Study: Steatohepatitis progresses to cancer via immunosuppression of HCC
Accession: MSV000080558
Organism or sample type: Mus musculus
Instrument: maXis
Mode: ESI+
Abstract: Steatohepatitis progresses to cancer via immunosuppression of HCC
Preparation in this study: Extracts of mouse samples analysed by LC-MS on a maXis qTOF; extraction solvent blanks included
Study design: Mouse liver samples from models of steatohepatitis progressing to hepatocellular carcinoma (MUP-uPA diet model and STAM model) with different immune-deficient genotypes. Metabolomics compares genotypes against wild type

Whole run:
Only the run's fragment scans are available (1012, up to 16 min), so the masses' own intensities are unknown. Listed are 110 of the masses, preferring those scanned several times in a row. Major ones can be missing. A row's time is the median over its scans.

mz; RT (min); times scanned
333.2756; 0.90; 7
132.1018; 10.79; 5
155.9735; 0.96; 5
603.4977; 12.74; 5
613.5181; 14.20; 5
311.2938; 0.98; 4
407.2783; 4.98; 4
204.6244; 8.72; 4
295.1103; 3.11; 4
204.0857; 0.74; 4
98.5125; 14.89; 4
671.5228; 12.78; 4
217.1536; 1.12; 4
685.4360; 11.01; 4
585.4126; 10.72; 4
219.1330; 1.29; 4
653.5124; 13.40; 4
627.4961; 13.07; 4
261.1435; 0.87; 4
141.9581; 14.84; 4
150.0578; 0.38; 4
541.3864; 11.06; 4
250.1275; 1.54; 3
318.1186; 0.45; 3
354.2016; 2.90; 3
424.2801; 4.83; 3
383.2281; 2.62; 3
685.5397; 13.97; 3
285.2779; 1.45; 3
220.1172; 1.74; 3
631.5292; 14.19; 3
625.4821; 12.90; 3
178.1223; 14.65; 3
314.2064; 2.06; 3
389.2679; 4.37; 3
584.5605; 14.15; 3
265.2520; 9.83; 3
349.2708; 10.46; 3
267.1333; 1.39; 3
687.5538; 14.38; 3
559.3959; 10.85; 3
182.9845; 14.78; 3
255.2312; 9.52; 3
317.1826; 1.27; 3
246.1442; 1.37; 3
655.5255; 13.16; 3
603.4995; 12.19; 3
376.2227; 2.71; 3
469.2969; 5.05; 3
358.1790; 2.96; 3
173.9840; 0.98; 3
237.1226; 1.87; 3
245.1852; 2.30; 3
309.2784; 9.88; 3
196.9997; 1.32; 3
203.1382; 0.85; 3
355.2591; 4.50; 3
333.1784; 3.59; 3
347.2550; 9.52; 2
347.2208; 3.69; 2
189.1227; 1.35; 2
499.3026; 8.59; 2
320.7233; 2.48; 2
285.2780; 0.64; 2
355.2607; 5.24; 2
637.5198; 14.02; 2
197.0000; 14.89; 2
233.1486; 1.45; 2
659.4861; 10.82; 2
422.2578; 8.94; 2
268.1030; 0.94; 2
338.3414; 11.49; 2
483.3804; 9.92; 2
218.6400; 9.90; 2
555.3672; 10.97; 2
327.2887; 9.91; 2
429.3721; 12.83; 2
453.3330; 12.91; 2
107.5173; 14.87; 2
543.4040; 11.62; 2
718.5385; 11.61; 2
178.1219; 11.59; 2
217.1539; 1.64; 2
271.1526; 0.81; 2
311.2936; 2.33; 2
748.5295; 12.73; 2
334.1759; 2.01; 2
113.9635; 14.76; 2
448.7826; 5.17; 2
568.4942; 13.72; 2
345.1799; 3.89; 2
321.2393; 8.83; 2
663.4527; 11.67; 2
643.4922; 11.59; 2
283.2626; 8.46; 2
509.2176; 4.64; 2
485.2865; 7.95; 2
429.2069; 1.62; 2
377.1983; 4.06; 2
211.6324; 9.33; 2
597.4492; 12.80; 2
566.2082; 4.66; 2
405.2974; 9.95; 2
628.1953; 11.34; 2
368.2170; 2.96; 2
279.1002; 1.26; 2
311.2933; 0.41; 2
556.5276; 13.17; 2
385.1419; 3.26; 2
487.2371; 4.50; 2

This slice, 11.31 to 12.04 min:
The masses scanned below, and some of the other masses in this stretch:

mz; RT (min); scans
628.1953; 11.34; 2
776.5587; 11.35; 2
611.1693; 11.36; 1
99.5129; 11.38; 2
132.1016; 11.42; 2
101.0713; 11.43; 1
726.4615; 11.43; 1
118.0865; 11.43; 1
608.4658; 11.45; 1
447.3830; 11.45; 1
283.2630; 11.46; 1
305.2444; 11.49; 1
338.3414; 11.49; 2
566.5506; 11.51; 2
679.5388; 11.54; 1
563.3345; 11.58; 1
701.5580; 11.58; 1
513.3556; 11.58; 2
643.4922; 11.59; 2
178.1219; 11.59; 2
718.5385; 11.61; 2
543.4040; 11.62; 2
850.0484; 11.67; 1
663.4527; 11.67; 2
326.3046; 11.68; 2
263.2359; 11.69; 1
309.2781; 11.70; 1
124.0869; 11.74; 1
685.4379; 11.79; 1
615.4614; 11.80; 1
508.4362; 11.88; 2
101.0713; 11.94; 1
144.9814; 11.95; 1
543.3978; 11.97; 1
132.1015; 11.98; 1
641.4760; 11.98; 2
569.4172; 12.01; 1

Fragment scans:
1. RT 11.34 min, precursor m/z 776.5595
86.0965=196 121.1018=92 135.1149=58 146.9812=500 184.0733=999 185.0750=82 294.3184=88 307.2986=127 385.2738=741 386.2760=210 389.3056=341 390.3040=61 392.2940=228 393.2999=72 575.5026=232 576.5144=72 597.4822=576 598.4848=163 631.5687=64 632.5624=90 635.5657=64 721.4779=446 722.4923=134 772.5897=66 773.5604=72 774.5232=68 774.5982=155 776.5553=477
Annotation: Tentative composition C45H79NO7P+.
Fragment ions: m/z 86.0965 C5H12N+ | m/z 121.1018 C9H13+ | m/z 184.0733 C5H15NO4P+ | m/z 307.2986 C21H39O+ | m/z 385.2738 C25H37O3+ | m/z 389.3056 C25H41O3+ | m/z 575.5026 C37H67O4+ | m/z 632.5624 C40H74NO4+ loss of C5H5O3P | m/z 776.5553 C45H79NO7P+ precursor

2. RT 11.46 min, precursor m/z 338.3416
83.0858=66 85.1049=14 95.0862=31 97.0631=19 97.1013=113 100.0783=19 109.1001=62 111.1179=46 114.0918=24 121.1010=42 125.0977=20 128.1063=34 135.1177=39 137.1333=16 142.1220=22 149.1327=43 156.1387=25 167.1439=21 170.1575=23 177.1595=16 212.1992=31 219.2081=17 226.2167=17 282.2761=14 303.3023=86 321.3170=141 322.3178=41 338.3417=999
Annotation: Tentatively the lipid FA 22:1 amide (C22H43NO, [M+H]+).
Fragment ions: m/z 83.0858 C6H11+ | m/z 95.0862 C7H11+ | m/z 97.1013 C7H13+ | m/z 109.1001 C8H13+ | m/z 114.0918 C6H12NO+ | m/z 121.1010 C9H13+ | m/z 128.1063 C7H14NO+ | m/z 142.1220 C8H16NO+ loss of C14H28 | m/z 149.1327 C11H17+ | m/z 156.1387 C9H18NO+ loss of C13H26 | m/z 212.1992 C13H26NO+ loss of C9H18 | m/z 226.2167 C14H28NO+ loss of C8H16 | m/z 303.3023 C22H39+ loss of H2O + NH3 | m/z 338.3417 C22H44NO+ precursor

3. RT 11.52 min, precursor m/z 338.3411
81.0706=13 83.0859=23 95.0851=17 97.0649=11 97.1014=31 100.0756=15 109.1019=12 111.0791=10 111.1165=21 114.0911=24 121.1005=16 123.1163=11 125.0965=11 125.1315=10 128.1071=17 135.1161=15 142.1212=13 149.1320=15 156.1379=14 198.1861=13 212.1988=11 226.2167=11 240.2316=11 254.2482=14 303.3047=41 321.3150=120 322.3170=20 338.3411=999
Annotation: [M+H]+ of FA 22:1 amide, C22H43NO; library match, given at the level the spectrum supports. Belongs to fatty acid amide.
Fragment ions: m/z 81.0706 C6H9+ | m/z 83.0859 C6H11+ | m/z 95.0851 C7H11+ | m/z 97.0649 C6H9O+ | m/z 97.1014 C7H13+ | m/z 100.0756 C5H10NO+ | m/z 109.1019 C8H13+ | m/z 111.0791 C7H11O+ | m/z 111.1165 C8H15+ | m/z 114.0911 C6H12NO+ | m/z 121.1005 C9H13+ | m/z 123.1163 C9H15+ | m/z 125.0965 C8H13O+ | m/z 125.1315 C9H17+ | m/z 128.1071 C7H14NO+ | m/z 135.1161 C10H15+ | m/z 142.1212 C8H16NO+ loss of C14H28 | m/z 149.1320 C11H17+ | m/z 156.1379 C9H18NO+ loss of C13H26 | m/z 198.1861 C12H24NO+ loss of C10H20 | m/z 212.1988 C13H26NO+ loss of C9H18 | m/z 226.2167 C14H28NO+ loss of C8H16 | m/z 240.2316 C15H30NO+ loss of C7H14 | m/z 254.2482 C16H32NO+ loss of C6H12 | m/z 303.3047 C22H39+ loss of H2O + NH3 | m/z 321.3150 C22H41O+ loss of NH3 | m/z 338.3411 C22H44NO+ precursor

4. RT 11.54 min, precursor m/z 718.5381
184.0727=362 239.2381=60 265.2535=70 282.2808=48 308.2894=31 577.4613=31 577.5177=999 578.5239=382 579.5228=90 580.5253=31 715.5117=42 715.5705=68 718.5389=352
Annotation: Composition C39H77NO8P+; not identified further. Class: Glycerophospholipids.
Fragment ions: m/z 184.0727 C5H15NO4P+ | m/z 265.2535 C18H33O+ | m/z 577.5177 C37H69O4+ loss of C2H8NO4P | m/z 718.5389 C39H77NO8P+ precursor

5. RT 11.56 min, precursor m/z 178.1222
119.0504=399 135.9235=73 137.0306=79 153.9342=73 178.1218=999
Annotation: Composition C11H16NO+; not identified further. This scan alone may not settle the call.

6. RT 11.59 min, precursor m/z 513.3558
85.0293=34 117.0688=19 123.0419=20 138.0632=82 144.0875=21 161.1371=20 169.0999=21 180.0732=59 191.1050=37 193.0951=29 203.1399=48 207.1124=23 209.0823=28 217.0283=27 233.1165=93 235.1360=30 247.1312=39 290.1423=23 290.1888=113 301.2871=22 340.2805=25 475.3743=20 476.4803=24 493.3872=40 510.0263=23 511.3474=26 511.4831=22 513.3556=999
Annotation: Low-mass fragments fit 85.0293 C4H5O2+. No confident formula. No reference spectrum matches.

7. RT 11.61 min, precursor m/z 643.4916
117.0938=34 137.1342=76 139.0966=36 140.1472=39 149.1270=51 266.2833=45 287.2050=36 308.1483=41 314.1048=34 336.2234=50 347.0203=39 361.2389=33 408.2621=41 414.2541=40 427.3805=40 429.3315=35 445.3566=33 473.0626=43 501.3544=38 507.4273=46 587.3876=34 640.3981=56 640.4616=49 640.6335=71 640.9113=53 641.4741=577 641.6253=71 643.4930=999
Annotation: Tentative composition C38H68NaO6+. This scan alone may not settle the call.

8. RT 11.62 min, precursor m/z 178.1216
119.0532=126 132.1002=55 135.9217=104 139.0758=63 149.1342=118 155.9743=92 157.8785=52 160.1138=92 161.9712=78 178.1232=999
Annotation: Composition C11H16NO+; not identified further. This scan alone may not settle the call.

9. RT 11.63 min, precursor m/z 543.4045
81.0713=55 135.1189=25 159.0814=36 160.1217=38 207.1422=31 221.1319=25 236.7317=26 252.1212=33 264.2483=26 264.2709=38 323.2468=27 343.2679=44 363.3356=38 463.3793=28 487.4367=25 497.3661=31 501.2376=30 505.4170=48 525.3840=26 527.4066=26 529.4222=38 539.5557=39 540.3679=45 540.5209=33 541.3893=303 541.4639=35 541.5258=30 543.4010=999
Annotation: Tentative composition C34H55O5+.

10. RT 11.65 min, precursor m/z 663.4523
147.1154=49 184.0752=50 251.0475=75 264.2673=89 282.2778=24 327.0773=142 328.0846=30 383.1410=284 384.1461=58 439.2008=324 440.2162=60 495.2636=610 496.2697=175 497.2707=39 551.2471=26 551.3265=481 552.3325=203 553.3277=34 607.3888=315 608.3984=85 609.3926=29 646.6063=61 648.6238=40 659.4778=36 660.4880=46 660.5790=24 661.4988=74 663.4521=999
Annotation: Formula C42H63O4P, ion [M+H]+. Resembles Tris(2,4-di-tert-butylphenyl)phosphate (c1(OP(=O)(Oc2ccc(C(C)(C)C)cc2C(C)(C)C)Oc2ccc(C(C)(C)C)cc2C(C)(C)C)ccc(C(C)(C)C)cc1C(C)(C)C) but not peak for peak; possibly an isomer. Belongs to Organic acids and derivatives / Organic phosphoric acids and derivatives.
Fragment ions: m/z 383.1410 C22H24O4P+ | m/z 439.2008 C26H32O4P+ | m/z 495.2636 C30H40O4P+ loss of C12H24 | m/z 551.3265 C34H48O4P+ loss of C8H16 | m/z 607.3888 C38H56O4P+ loss of C4H8 | m/z 608.3984 C38H57O4P+• | m/z 663.4521 C42H64O4P+ precursor

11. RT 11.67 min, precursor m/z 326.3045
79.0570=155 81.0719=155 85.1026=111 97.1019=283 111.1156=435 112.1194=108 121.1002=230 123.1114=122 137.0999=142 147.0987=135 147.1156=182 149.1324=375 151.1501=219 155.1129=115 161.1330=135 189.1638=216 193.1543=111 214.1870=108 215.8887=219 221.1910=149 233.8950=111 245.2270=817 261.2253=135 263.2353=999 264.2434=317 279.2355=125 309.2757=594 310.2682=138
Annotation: Composition C20H40NO2+; not identified further.
Fragment ions: m/z 97.1019 C7H13+ | m/z 111.1156 C8H15+ | m/z 121.1002 C9H13+ | m/z 147.1156 C11H15+ | m/z 149.1324 C11H17+ | m/z 161.1330 C12H17+ | m/z 245.2270 C18H29+ | m/z 263.2353 C18H31O+ | m/z 309.2757 C20H37O2+ loss of NH3

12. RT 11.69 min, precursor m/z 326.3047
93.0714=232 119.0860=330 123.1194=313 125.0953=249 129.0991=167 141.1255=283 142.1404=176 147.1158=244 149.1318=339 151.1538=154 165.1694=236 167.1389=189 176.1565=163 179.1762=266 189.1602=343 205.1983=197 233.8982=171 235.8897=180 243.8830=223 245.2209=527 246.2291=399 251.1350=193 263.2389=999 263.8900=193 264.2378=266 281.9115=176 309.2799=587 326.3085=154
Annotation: Composition C20H40NO2+; not identified further. Some main peaks are unassigned, so the spectrum may be mixed.

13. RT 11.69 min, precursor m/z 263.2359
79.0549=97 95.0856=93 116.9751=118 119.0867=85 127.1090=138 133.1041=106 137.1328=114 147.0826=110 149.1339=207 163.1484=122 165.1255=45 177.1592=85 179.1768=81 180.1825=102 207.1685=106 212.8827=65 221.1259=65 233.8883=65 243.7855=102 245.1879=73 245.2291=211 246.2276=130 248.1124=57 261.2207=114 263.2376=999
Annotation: Tentative composition C18H31O+.

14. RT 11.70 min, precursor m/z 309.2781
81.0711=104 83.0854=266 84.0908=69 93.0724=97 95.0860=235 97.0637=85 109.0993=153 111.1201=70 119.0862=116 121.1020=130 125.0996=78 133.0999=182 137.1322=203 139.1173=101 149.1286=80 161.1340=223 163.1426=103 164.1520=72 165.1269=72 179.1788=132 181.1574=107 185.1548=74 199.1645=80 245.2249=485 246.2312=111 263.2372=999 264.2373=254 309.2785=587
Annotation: Likely formula C20H36O2 ([M+H]+, ion C20H37O2+). Class: Fatty Acyls.
Fragment ions: m/z 83.0854 C6H11+ | m/z 95.0860 C7H11+ | m/z 97.0637 C6H9O+ | m/z 119.0862 C9H11+ | m/z 133.0999 C10H13+ | m/z 137.1322 C10H17+ loss of C10H20O2 | m/z 165.1269 C11H17O+ loss of C9H20O | m/z 179.1788 C13H23+ loss of C7H14O2 | m/z 181.1574 C12H21O+ loss of C8H16O | m/z 245.2249 C18H29+ | m/z 263.2372 C18H31O+ loss of C2H6O | m/z 309.2785 C20H37O2+ precursor

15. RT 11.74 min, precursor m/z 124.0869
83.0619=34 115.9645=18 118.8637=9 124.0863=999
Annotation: Composition C6H10N3+; not identified further. This scan alone may not settle the call.

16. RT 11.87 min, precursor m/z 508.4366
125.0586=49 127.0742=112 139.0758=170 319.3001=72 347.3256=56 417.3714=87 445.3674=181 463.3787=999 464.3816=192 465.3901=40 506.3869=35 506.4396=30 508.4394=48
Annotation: Losses from the precursor: C2H7N to 463.3787. Tentative formulas, best first: C31H58NO4+ 0.67. Assuming C31H58NO4+: assigned ions: 463.3787 C29H51O4+, 445.3674 C29H49O3+, 417.3714 C28H49O2+, 319.3001 C22H39O+, 139.0758 C8H11O2+, 127.0742 C7H11O2+, 125.0586 C7H9O2+. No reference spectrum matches.

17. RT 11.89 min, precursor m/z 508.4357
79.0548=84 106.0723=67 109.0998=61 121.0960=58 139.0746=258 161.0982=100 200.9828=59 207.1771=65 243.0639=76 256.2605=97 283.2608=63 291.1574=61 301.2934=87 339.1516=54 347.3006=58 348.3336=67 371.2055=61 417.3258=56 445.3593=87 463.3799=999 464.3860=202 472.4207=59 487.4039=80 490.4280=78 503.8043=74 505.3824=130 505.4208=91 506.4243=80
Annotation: Tentative composition C31H58NO4+.
Fragment ions: m/z 79.0548 C6H7+ | m/z 109.0998 C8H13+ | m/z 139.0746 C8H11O2+ | m/z 283.2608 C18H35O2+ | m/z 463.3799 C29H51O4+ loss of C2H7N

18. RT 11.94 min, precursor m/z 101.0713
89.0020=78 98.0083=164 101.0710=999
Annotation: Tentative composition C4H9N2O+. This scan alone may not settle the call.

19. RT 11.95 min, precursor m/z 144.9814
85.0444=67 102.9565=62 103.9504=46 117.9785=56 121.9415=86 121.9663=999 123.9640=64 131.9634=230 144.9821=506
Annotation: Reads as inorganic or metal-containing ion.

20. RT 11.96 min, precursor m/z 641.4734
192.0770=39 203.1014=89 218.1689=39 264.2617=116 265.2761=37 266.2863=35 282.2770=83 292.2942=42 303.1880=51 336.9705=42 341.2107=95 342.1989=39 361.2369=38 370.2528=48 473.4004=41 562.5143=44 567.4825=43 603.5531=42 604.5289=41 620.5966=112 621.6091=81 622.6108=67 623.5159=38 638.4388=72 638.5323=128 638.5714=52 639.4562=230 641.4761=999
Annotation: Tentative composition C40H65O6+. This scan alone may not settle the call.

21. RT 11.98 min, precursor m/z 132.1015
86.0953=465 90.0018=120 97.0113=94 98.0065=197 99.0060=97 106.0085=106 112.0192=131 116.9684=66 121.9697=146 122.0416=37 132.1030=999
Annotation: Likely formula C6H13NO2 ([M+H]+, ion C6H14NO2+).

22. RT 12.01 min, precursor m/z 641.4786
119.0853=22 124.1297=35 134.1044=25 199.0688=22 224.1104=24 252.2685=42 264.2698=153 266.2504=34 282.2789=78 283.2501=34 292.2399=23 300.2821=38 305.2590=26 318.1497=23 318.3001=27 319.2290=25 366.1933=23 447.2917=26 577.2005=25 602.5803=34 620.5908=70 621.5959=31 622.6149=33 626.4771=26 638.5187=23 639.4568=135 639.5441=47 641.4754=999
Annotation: Tentative composition C40H65O6+. This scan alone may not settle the call.

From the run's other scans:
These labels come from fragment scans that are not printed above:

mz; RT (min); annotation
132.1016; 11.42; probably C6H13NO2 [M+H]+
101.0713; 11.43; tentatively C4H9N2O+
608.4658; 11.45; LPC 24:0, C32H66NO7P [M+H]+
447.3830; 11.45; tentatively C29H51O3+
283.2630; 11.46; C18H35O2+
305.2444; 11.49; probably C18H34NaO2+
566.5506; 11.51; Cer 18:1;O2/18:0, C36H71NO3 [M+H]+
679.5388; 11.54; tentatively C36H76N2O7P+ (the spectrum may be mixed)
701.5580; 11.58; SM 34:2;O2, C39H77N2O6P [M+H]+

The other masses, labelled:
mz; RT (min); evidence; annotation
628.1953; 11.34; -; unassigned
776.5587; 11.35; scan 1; tentatively C45H79NO7P+
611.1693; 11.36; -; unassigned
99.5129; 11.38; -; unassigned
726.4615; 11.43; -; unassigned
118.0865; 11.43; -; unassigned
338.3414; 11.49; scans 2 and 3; putatively FA 22:1 amide, C22H43NO [M+H]+, usually a lab contaminant
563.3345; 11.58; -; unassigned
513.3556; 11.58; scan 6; unassigned
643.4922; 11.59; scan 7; tentatively C38H68NaO6+
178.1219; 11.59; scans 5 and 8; probably C11H16NO+
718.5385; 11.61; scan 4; C39H77NO8P+
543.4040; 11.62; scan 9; tentatively C34H55O5+
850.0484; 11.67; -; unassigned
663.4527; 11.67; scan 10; tentatively Tris(2,4-di-tert-butylphenyl)phosphate or an isomer, C42H63O4P [M+H]+, usually a lab contaminant
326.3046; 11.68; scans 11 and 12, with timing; probably [M+NH4]+ of the molecule that gives 309.2781 (C20H36O2)
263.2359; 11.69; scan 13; tentatively C18H31O+
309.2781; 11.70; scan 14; probably C20H36O2 [M+H]+
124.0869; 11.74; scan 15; probably C6H10N3+
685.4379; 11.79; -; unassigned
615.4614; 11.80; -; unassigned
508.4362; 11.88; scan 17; tentatively C31H58NO4+
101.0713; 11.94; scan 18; tentatively C4H9N2O+
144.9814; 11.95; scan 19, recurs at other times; probably an inorganic or metal-containing ion (perhaps background, or a peak's tail)
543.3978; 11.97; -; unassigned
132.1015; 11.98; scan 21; probably C6H13NO2 [M+H]+
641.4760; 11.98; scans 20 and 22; tentatively C40H65O6+
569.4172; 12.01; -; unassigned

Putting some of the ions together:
- At 11.70 min, 2 masses probably come from one molecule, C20H36O2: 309.2781 [M+H]+ and 326.3046 [M+NH4]+.